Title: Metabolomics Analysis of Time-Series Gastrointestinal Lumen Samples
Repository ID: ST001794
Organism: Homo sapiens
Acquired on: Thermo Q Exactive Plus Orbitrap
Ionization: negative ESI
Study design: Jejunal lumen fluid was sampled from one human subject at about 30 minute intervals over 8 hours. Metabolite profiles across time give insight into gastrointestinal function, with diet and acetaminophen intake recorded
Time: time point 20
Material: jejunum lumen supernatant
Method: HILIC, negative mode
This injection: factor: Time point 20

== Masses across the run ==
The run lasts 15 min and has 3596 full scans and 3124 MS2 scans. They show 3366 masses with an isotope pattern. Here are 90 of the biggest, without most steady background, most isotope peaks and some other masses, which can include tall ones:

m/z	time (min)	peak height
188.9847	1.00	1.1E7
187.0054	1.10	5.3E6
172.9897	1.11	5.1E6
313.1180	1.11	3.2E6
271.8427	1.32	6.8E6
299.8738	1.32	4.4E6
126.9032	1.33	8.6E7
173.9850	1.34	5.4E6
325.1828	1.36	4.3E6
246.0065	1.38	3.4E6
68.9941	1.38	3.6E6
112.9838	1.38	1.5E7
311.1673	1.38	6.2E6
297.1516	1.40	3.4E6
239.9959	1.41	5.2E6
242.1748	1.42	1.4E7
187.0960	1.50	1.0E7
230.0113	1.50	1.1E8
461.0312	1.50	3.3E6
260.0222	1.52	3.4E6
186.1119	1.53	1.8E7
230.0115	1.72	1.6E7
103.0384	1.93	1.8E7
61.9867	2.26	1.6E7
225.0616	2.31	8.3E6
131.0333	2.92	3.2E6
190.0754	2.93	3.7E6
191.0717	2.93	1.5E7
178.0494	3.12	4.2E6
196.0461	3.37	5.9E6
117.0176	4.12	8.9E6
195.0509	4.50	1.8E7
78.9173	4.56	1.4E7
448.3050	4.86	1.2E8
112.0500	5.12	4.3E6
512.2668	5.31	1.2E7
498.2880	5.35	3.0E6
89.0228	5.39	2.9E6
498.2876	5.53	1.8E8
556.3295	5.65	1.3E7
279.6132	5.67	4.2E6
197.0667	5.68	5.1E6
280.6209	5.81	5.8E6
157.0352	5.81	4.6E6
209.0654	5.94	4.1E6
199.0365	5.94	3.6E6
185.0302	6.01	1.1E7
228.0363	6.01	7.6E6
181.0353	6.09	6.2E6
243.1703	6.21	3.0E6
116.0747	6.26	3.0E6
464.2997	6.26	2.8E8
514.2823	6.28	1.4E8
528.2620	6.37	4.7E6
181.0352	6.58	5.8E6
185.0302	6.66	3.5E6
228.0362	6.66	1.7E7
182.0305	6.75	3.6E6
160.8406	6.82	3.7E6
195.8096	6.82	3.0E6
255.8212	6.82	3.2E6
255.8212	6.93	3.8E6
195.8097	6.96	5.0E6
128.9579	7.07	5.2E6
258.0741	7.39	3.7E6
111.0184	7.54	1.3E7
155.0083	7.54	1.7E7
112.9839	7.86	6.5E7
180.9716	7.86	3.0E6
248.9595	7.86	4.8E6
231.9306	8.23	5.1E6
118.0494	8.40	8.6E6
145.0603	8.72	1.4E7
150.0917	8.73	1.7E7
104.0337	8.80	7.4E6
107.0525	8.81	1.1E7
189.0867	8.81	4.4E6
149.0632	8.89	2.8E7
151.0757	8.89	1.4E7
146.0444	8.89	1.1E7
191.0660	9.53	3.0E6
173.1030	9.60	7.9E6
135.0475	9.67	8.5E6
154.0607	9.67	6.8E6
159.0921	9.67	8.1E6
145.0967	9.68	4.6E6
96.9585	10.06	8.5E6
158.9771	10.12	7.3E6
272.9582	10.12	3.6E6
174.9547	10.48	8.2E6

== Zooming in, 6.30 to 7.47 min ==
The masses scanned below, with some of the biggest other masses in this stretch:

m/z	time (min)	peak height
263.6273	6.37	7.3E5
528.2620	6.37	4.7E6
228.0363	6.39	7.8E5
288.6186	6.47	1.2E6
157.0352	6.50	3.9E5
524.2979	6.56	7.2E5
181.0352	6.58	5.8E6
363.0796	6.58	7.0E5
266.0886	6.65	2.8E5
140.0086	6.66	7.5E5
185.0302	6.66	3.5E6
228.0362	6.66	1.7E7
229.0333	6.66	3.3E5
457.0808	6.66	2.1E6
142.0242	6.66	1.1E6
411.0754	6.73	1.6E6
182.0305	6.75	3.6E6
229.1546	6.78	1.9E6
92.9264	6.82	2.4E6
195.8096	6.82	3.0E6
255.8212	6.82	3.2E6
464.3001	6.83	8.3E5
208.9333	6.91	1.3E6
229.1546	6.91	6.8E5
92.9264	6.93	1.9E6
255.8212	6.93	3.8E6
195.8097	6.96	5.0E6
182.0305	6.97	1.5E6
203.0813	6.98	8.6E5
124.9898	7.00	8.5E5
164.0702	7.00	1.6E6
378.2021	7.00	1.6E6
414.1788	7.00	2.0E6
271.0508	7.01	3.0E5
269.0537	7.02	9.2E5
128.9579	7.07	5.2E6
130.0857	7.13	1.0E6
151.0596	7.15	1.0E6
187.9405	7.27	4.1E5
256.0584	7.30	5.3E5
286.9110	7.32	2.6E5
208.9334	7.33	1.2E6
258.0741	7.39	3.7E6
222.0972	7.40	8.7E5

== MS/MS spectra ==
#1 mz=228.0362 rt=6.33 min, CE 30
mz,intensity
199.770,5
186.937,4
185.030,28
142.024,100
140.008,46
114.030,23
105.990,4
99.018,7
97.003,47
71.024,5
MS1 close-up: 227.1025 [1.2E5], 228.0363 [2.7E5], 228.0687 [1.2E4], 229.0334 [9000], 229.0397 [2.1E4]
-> Best ion formula, uncertain: C6H6N5O5-. Estimated probability 0.71.
Fragment ions:
- 185.030 C5H5N4O4- (loss of HNCO)
- 142.024 C4H4N3O3- (loss of C2H2N2O2)
- 140.008 C4H2N3O3- (loss of C2H4N2O2)
- 114.030 C3H4N3O2- (loss of C3H2N2O3)
- 99.018 C3H3N2O2- (loss of C3H3N3O3)
- 97.003 C3HN2O2- (loss of C3H5N3O3)
- 71.024 C2H3N2O- (loss of C4H3N3O4)

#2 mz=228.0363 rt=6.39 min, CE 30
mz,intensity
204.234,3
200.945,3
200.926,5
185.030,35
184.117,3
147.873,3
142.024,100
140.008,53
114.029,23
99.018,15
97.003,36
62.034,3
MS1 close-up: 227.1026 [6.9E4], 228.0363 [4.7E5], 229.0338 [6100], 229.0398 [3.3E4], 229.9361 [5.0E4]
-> Best ion formula, uncertain: C6H6N5O5-. Estimated probability 0.71.
Fragment ions:
- 185.030 C5H5N4O4- (loss of HNCO)
- 142.024 C4H4N3O3- (loss of C2H2N2O2)
- 140.008 C4H2N3O3- (loss of C2H4N2O2)
- 114.029 C3H4N3O2- (loss of C3H2N2O3)
- 99.018 C3H3N2O2- (loss of C3H3N3O3)
- 97.003 C3HN2O2- (loss of C3H5N3O3)

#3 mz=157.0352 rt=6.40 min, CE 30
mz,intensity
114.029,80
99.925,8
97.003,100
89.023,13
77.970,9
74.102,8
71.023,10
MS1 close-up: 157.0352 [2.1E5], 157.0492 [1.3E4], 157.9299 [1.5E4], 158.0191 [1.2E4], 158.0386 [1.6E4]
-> Putatively Allantoin (C4H6N4O3, [M-H]-): NC(=O)NC1NC(=O)NC1=O The isomer allantonin (NC(=O)Nc1[nH]c(=O)[nH]c1O) fits about as well.
Fragment ions:
- 114.029 C3H4N3O2- (loss of HNCO)
- 97.003 C3HN2O2- (loss of CH4N2O)
- 71.023 C2H3N2O- (loss of C2H2N2O2)

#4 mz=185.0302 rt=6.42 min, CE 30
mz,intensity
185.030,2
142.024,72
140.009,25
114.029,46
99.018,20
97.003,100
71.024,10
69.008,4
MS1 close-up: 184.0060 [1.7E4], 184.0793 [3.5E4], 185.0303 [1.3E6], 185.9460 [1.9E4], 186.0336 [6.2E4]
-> Best ion formula, uncertain: C5H5N4O4-. Estimated probability 0.80.
Fragment ions:
- 185.030 C5H5N4O4- precursor
- 142.024 C4H4N3O3- (loss of HNCO)
- 140.009 C4H2N3O3- (loss of CH3NO)
- 114.029 C3H4N3O2- (loss of C2HNO2)
- 99.018 C3H3N2O2- (loss of C2H2N2O2)
- 97.003 C3HN2O2- (loss of C2H4N2O2)
- 71.024 C2H3N2O- (loss of C3H2N2O3)
- 69.008 C2HN2O- (loss of C3H4N2O3)

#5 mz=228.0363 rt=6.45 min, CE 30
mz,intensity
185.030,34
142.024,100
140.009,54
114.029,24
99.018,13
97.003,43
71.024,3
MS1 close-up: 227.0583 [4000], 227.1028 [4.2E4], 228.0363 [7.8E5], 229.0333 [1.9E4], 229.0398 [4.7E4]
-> Best ion formula, uncertain: C6H6N5O5-. Estimated probability 0.71.
Fragment ions:
- 185.030 C5H5N4O4- (loss of HNCO)
- 142.024 C4H4N3O3- (loss of C2H2N2O2)
- 140.009 C4H2N3O3- (loss of C2H4N2O2)
- 114.029 C3H4N3O2- (loss of C3H2N2O3)
- 99.018 C3H3N2O2- (loss of C3H3N3O3)
- 97.003 C3HN2O2- (loss of C3H5N3O3)

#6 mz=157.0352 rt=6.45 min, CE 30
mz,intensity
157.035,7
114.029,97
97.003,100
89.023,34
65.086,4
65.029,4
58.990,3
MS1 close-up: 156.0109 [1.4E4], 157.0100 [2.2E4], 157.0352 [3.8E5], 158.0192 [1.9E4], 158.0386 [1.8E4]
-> [M-H]- of C4H6N4O3; a weak lead is Allantoin, NC(=O)NC1N=C(O)N=C1O or something close to it. Estimated probability 0.67.
Fragment ions:
- 157.035 C4H5N4O3- precursor
- 114.029 C3H4N3O2- (loss of HNCO)
- 97.003 C3HN2O2- (loss of CH4N2O)
Ranked candidates for C4H6N4O3 [M-H]-:
- Allantoin, NC(=O)NC1N=C(O)N=C1O (25%)
- none of these (75%)

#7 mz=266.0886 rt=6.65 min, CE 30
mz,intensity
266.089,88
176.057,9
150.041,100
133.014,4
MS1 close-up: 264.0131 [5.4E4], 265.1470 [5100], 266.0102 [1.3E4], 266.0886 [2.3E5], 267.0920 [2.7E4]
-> Likely 2'-Deoxyguanosine, N=c1nc(O)c2ncn(C3CC(O)C(CO)O3)c2[nH]1 (C10H13N5O4, [M-H]-). Estimated probability 0.81. Likely class: Purine nucleosides.
Fragment ions:
- 266.089 C10H12N5O4- precursor
- 176.057 C7H6N5O- (loss of C3H6O3)
- 150.041 C5H4N5O- (loss of C5H8O3)
Ranked candidates for C10H13N5O4 [M-H]-:
- 2'-Deoxyguanosine, N=c1nc(O)c2ncn(C3CC(O)C(CO)O3)c2[nH]1 (81%)
- none of these (19%)

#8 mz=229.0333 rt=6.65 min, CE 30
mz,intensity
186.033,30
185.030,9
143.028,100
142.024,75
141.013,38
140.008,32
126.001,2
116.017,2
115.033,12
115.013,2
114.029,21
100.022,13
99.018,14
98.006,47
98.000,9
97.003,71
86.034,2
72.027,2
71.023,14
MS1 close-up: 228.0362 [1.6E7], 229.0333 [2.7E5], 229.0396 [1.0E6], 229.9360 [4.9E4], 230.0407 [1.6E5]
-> Formula: undetermined. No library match. The spectrum may be mixed.

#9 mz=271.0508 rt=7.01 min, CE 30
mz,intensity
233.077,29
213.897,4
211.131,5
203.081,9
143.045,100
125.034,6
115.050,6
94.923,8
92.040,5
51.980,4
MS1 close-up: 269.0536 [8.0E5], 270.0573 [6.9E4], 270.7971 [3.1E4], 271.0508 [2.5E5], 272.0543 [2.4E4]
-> Likely formula C8H14N2O6 ([M+Cl]-, ion C8H14ClN2O6-). What was isolated is the M+2 isotope of that ion. Estimated probability 0.87.

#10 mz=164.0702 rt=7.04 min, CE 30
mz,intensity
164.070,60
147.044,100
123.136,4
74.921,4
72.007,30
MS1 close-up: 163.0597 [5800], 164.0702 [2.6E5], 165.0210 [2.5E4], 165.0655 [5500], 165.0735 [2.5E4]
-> Likely Phenylalanine, NC(Cc1ccccc1)C(=O)O (C9H11NO2, [M-H]-). Estimated probability 0.83. Likely class: Carboxylic acids and derivatives.
Fragment ions:
- 164.070 C9H10NO2- precursor
- 147.044 C9H7O2- (loss of NH3)
- 72.007 C2H2NO2- (loss of C7H8)
Ranked candidates for C9H11NO2 [M-H]-:
- Phenylalanine, NC(Cc1ccccc1)C(=O)O (83%)
- none of these (17%)

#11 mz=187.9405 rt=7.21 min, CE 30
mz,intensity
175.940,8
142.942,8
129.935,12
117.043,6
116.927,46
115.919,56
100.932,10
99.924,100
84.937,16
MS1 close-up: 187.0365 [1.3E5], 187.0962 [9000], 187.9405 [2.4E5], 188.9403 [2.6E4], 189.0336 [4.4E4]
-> Likely inorganic or metal-containing ion. Estimated probability 0.80.

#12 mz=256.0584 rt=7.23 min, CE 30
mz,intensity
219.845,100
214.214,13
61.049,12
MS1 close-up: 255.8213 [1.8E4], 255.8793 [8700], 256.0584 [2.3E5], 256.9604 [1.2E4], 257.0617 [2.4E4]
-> Best ion formula, uncertain: C8H15ClNO6-. A better scan would help confirm this. Much of the strong signal is not assigned to this ion.

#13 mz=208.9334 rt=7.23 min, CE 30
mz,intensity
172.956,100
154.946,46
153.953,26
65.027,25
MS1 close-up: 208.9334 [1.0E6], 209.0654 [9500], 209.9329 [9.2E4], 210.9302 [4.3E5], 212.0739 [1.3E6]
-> Likely inorganic or metal-containing ion. Estimated probability 0.65.

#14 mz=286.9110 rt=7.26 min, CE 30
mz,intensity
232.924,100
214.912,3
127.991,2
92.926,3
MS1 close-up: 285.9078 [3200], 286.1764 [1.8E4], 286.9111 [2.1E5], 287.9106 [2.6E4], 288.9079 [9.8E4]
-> Likely inorganic or metal-containing ion. Estimated probability 0.65.

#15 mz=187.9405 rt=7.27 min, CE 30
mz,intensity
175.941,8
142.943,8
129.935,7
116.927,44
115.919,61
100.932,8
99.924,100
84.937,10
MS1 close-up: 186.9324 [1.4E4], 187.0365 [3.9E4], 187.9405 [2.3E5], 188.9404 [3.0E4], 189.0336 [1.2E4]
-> Likely inorganic or metal-containing ion. Estimated probability 0.80.

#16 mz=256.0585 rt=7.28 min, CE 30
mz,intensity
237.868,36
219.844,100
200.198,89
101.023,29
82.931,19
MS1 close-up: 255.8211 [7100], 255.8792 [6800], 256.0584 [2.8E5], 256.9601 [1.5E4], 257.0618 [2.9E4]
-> Best ion formula, uncertain: C8H15ClNO6-. A better scan would help confirm this. Much of the strong signal is not assigned to this ion.

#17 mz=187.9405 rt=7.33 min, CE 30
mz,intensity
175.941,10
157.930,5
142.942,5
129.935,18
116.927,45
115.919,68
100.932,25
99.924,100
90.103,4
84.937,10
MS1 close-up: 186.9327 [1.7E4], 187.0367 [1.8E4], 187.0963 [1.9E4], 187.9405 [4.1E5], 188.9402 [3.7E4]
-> Likely inorganic or metal-containing ion. Estimated probability 0.80.

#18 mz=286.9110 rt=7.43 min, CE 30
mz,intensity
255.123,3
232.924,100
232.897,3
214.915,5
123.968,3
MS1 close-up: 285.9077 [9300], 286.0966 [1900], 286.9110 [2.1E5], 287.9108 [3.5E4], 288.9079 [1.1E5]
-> Candidate ion formulas, none certain: C10H5BrClO3-, score 0.09. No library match.

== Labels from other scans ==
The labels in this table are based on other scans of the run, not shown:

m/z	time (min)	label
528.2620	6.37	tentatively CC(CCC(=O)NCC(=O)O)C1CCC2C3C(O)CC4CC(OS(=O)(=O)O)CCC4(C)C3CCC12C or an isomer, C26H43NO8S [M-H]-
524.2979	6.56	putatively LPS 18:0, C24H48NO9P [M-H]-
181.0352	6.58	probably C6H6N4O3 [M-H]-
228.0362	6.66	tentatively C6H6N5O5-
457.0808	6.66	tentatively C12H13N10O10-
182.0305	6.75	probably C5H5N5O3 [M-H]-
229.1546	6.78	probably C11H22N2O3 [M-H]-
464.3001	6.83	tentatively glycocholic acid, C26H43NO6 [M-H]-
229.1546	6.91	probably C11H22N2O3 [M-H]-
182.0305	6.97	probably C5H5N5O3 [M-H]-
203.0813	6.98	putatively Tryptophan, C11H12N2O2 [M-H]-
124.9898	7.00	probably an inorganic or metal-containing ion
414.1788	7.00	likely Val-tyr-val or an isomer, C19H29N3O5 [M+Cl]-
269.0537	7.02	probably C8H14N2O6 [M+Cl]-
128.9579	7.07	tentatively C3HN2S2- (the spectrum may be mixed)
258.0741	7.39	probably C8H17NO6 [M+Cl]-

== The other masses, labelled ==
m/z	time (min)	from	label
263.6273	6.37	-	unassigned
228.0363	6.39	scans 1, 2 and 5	tentatively C6H6N5O5-
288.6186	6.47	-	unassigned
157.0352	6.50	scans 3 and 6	putatively Allantoin or an isomer, C4H6N4O3 [M-H]-
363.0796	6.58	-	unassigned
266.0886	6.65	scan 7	likely 2'-Deoxyguanosine, C10H13N5O4 [M-H]-
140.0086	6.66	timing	probably an in-source fragment of the molecule that gives 185.0302 (tentatively C5H5N4O4-)
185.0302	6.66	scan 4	tentatively C5H5N4O4-
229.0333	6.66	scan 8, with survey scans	probably an isotope peak of 228.0362
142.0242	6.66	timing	probably an in-source fragment of the molecule that gives 185.0302 (tentatively C5H5N4O4-)
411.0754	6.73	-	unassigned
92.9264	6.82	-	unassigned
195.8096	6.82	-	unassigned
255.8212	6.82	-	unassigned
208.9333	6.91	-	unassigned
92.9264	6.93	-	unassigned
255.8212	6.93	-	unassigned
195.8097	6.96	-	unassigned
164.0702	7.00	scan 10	likely Phenylalanine, C9H11NO2 [M-H]-
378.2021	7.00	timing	probably [M-H]- of the molecule that gives 414.1788 (likely Val-tyr-val or an isomer)
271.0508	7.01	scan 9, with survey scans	probably an isotope peak of 269.0537
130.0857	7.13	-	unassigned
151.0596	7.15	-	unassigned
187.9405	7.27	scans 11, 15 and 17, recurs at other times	probably an inorganic or metal-containing ion (perhaps background, or a peak's tail)
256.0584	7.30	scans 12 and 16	tentatively C8H15ClNO6- (the spectrum may be mixed)
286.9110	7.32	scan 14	probably an inorganic or metal-containing ion
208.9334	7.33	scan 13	probably an inorganic or metal-containing ion
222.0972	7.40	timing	probably [M-H]- of the molecule that gives 258.0741 (C8H17NO6)

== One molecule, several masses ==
- At 7.00 min, 2 masses probably come from one molecule, likely Val-tyr-val or an isomer (C19H29N3O5): 414.1788 [M+Cl]- and 378.2021 [M-H]-.
- At 7.39 min, 2 masses probably come from one molecule, C8H17NO6: 258.0741 [M+Cl]- and 222.0972 [M-H]-.